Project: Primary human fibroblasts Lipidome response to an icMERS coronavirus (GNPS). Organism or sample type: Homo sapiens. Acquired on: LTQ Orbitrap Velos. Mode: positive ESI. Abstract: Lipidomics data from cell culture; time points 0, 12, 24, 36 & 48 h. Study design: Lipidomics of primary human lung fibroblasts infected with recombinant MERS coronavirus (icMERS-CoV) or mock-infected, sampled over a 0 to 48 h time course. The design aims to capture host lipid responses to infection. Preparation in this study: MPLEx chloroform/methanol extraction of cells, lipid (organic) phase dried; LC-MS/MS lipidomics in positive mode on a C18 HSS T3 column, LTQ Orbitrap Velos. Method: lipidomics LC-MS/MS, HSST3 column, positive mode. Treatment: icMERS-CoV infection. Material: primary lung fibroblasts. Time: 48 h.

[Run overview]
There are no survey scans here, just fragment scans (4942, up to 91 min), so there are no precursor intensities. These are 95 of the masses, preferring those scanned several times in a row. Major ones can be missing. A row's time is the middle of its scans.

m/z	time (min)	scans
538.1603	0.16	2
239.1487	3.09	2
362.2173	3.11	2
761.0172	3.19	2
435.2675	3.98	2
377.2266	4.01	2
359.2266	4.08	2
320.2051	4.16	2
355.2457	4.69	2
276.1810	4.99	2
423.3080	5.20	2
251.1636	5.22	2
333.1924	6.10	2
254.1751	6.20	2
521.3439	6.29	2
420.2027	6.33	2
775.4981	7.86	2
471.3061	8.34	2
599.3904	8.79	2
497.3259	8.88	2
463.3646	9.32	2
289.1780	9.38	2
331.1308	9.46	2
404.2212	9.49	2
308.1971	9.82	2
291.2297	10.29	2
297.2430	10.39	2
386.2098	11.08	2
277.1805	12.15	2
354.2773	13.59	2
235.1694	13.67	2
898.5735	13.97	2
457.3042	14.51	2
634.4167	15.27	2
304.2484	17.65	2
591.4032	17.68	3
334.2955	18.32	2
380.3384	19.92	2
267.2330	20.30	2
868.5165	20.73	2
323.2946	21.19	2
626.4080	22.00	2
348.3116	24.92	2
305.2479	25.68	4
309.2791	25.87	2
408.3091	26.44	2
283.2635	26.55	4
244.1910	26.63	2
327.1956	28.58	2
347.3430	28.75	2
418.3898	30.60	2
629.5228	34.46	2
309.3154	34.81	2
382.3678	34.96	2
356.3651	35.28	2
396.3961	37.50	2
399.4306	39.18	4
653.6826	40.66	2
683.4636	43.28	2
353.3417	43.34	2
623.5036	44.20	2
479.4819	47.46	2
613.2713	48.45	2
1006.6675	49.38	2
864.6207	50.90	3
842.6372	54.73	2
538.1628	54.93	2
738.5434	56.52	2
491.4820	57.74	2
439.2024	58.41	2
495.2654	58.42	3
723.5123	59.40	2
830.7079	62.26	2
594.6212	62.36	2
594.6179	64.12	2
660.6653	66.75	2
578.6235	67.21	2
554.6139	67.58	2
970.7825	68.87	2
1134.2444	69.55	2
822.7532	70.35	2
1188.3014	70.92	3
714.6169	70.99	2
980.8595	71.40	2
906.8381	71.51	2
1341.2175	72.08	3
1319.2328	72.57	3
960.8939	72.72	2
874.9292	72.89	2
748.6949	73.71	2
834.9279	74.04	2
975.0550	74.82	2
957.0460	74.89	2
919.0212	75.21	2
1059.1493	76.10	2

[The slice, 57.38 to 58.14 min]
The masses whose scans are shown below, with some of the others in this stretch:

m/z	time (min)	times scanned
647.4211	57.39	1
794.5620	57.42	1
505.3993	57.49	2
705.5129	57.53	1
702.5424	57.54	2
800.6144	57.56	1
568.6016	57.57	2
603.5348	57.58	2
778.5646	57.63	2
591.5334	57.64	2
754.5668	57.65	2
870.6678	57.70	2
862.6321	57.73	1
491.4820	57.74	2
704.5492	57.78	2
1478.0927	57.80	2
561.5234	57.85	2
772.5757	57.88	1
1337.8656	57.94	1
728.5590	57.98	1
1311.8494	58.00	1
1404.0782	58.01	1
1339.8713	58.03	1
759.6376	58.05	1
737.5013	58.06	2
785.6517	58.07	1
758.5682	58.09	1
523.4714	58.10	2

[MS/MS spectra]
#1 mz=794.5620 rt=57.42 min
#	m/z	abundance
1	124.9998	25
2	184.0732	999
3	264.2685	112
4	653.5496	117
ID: Ion formula C45H81NO8P+; adduct and structure open. Confidence 0.99. Class: Glycerophospholipids.
Peak assignments:
653.5496: C43H73O4+
264.2685: C18H34N+
184.0732: C5H15NO4P+

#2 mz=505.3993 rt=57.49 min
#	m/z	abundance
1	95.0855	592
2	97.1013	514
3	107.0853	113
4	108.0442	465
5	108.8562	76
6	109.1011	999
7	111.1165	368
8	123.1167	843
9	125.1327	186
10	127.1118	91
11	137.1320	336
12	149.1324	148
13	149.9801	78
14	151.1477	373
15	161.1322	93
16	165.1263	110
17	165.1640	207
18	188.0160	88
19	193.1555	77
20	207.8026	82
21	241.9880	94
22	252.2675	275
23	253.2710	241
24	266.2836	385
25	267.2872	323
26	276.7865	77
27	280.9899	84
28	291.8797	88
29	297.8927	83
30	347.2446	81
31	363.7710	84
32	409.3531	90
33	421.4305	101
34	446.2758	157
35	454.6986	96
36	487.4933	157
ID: By mass alone: 165.1640 C12H21+, 161.1322 C12H17+, 151.1477 C11H19+, 149.1324 C11H17+, 137.1320 C10H17+, 125.1327 C9H17+, 123.1167 C9H15+, 111.1165 C8H15+, 109.1011 C8H13+, 107.0853 C8H11+, 97.1013 C7H13+, 95.0855 C7H11+. Formula candidates: C30H53N2O4+, score 0.49. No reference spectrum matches.

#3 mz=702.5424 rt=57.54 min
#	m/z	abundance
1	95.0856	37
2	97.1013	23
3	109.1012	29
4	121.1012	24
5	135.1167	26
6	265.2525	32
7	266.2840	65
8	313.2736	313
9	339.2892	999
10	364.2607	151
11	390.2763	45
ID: Ion formula C39H77NO7P+; adduct and structure open. Confidence 0.99. Class: Glycerophospholipids.
Peak assignments:
390.2763: C20H41NO4P+
364.2607: C18H39NO4P+
339.2892: C21H39O3+
313.2736: C19H37O3+
266.2840: C18H36N+

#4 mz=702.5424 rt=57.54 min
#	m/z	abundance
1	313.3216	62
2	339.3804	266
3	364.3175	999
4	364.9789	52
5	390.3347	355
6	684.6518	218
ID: Ion formula C39H77NO7P+; adduct and structure open. This scan alone may not settle the call.

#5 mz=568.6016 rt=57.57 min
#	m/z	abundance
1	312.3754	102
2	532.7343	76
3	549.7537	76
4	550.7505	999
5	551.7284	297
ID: Ion formula C37H78NO2+; adduct and structure open. This scan alone may not settle the call.

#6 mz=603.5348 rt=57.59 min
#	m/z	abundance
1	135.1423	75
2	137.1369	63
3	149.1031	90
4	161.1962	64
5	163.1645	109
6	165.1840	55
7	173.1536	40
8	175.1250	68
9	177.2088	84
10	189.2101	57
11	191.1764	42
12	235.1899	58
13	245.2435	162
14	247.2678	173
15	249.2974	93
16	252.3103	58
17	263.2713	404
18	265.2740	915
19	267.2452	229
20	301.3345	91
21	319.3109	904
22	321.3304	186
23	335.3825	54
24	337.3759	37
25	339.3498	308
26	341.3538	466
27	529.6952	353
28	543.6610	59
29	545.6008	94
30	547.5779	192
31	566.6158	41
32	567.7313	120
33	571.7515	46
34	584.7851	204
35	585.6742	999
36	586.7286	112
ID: Ion formula C39H71O4+; adduct and structure open. This scan alone may not settle the call.

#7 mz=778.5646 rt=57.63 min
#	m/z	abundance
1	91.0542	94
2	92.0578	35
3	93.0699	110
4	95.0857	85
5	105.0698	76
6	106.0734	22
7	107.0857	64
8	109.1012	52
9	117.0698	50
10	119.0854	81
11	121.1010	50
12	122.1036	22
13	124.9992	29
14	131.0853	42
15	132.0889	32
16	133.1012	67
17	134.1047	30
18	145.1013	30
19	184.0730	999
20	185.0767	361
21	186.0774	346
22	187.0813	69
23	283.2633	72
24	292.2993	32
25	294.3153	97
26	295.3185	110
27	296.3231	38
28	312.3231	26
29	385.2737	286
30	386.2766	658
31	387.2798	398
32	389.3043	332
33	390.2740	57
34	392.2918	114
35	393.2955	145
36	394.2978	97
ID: By mass alone: 133.1012 C10H13+, 119.0854 C9H11+, 109.1012 C8H13+, 107.0857 C8H11+, 105.0698 C8H9+, 95.0857 C7H11+, 93.0699 C7H9+, 91.0542 C7H7+. Formula: undetermined. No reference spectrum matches.

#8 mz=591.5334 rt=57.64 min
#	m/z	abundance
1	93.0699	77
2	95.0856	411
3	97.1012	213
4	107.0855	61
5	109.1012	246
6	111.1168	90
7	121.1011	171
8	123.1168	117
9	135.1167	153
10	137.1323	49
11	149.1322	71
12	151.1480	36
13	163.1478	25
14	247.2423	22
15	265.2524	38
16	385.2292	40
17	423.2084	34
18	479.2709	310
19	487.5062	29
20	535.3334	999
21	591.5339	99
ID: Tentative composition C38H71O4+. Confidence 0.73.
Peak assignments:
591.5339: C38H71O4+ precursor
149.1322: C11H17+
137.1323: C10H17+
135.1167: C10H15+
123.1168: C9H15+
121.1011: C9H13+
111.1168: C8H15+
109.1012: C8H13+
107.0855: C8H11+
97.1012: C7H13+
95.0856: C7H11+
93.0699: C7H9+

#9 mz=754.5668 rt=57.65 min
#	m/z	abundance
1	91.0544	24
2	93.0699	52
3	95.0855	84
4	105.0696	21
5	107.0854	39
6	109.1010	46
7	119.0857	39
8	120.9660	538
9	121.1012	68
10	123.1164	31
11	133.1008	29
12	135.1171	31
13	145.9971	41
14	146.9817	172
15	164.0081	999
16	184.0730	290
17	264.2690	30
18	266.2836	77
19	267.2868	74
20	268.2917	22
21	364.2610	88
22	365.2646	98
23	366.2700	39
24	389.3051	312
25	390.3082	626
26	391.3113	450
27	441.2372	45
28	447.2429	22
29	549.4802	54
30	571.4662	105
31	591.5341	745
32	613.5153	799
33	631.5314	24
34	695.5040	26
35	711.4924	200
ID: By mass alone: 121.1012 C9H13+, 95.0855 C7H11+, 93.0699 C7H9+. Formula: undetermined. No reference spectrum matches.

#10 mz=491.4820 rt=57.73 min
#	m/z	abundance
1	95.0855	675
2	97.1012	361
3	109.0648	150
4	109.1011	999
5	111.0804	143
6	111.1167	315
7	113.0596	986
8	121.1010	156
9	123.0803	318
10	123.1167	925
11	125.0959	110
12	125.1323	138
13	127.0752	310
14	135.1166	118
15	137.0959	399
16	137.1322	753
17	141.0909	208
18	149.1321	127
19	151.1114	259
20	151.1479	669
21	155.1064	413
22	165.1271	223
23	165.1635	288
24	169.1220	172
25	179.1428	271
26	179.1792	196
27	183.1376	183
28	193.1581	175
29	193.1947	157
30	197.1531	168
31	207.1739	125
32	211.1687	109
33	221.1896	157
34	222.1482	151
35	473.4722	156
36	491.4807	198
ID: Tentative composition C33H63O2+. Confidence 0.79.
Peak assignments:
491.4807: C33H63O2+ precursor
473.4722: C33H61O+ loss of H2O
221.1896: C15H25O+
211.1687: C13H23O2+
207.1739: C14H23O+
197.1531: C12H21O2+
193.1947: C14H25+
193.1581: C13H21O+
183.1376: C11H19O2+
179.1792: C13H23+
179.1428: C12H19O+
169.1220: C10H17O2+
165.1635: C12H21+
165.1271: C11H17O+
155.1064: C9H15O2+
151.1479: C11H19+
151.1114: C10H15O+
149.1321: C11H17+
141.0909: C8H13O2+
137.1322: C10H17+
137.0959: C9H13O+
135.1166: C10H15+
127.0752: C7H11O2+
125.1323: C9H17+
125.0959: C8H13O+
123.1167: C9H15+
123.0803: C8H11O+
121.1010: C9H13+
113.0596: C6H9O2+
111.1167: C8H15+
111.0804: C7H11O+
109.1011: C8H13+
109.0648: C7H9O+
97.1012: C7H13+
95.0855: C7H11+

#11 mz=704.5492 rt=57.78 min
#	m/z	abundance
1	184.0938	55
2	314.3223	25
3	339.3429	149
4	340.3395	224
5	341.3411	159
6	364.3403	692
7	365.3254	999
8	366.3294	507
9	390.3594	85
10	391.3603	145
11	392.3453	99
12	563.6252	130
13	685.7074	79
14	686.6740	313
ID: Tentative composition C39H77NO7P+. What was isolated is the M+2 isotope of that ion.

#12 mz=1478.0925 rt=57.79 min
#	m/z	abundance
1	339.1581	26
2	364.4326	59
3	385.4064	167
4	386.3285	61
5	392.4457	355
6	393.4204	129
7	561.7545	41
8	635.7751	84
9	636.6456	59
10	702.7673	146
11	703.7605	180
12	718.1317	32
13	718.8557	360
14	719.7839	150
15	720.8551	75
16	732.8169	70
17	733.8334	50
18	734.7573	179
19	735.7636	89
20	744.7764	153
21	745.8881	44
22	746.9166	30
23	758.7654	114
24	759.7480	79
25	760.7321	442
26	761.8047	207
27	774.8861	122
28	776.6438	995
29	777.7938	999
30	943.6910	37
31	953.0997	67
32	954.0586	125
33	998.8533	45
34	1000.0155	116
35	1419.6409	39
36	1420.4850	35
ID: Tentative composition C82H156N2NaO14P2+. Another ion of the same compound would help confirm this. Some main peaks are unassigned, so the spectrum may be mixed.

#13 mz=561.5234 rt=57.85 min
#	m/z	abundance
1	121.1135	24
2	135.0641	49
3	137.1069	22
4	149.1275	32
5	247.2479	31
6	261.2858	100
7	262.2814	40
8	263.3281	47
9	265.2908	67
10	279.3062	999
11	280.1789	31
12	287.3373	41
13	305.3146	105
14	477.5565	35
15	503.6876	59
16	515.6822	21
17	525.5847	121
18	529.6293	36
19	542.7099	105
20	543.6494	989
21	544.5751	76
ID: Tentative composition C37H69O3+. This scan alone may not settle the call.

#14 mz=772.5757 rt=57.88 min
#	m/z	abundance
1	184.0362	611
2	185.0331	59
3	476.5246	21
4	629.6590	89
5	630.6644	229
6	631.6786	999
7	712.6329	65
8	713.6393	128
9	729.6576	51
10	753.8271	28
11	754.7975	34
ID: Tentative composition C43H81NO8P+. What was isolated is the M+2 isotope of that ion.

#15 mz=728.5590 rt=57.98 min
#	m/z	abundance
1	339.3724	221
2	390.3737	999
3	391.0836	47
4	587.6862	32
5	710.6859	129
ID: Likely formula C41H78NO7P ([M+H]+, ion C41H79NO7P+). Confidence 0.90. Class: Glycerophospholipids. This scan alone may not settle the call.
Peak assignments:
390.3737: C26H48NO+

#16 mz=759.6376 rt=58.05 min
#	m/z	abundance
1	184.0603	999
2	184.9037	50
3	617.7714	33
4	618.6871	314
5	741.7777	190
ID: Tentative composition C43H88N2O6P+.

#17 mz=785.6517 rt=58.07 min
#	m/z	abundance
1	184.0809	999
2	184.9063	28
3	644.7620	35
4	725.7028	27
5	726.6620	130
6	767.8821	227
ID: Tentative composition C45H90N2O6P+.

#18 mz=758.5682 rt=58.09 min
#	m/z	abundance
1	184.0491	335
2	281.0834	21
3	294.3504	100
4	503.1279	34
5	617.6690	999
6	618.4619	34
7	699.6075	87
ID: Tentative composition C42H81NO8P+. Some main peaks are unassigned, so the spectrum may be mixed.

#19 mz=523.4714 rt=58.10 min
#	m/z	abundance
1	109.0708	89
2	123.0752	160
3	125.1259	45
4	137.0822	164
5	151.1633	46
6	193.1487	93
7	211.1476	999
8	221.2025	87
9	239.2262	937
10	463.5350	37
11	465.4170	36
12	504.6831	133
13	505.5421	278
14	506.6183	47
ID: Ion formula C33H63O4+; adduct and structure open. This scan alone may not settle the call.

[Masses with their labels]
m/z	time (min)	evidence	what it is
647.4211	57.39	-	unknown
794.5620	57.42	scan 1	C45H81NO8P+
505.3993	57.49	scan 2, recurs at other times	unknown (perhaps background, or a peak's tail)
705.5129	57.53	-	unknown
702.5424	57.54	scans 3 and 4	C39H77NO7P+
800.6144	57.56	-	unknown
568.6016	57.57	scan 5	probably C37H78NO2+
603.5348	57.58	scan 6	probably C39H71O4+
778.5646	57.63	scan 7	unknown
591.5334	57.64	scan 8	tentatively C38H71O4+
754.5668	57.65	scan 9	unknown
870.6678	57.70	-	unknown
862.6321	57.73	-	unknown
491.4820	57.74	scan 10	tentatively C33H63O2+
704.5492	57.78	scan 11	perhaps an isotope peak of C39H77NO7P+
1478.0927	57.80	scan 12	tentatively C82H156N2NaO14P2+ (the spectrum may be mixed)
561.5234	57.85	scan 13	tentatively C37H69O3+
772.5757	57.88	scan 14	perhaps an isotope peak of C43H81NO8P+
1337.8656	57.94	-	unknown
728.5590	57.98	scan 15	probably C41H78NO7P [M+H]+
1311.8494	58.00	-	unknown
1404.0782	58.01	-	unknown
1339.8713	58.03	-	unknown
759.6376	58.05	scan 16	tentatively C43H88N2O6P+
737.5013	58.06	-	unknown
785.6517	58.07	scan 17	tentatively C45H90N2O6P+
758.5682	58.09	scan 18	tentatively C42H81NO8P+ (the spectrum may be mixed)
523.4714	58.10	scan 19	probably C33H63O4+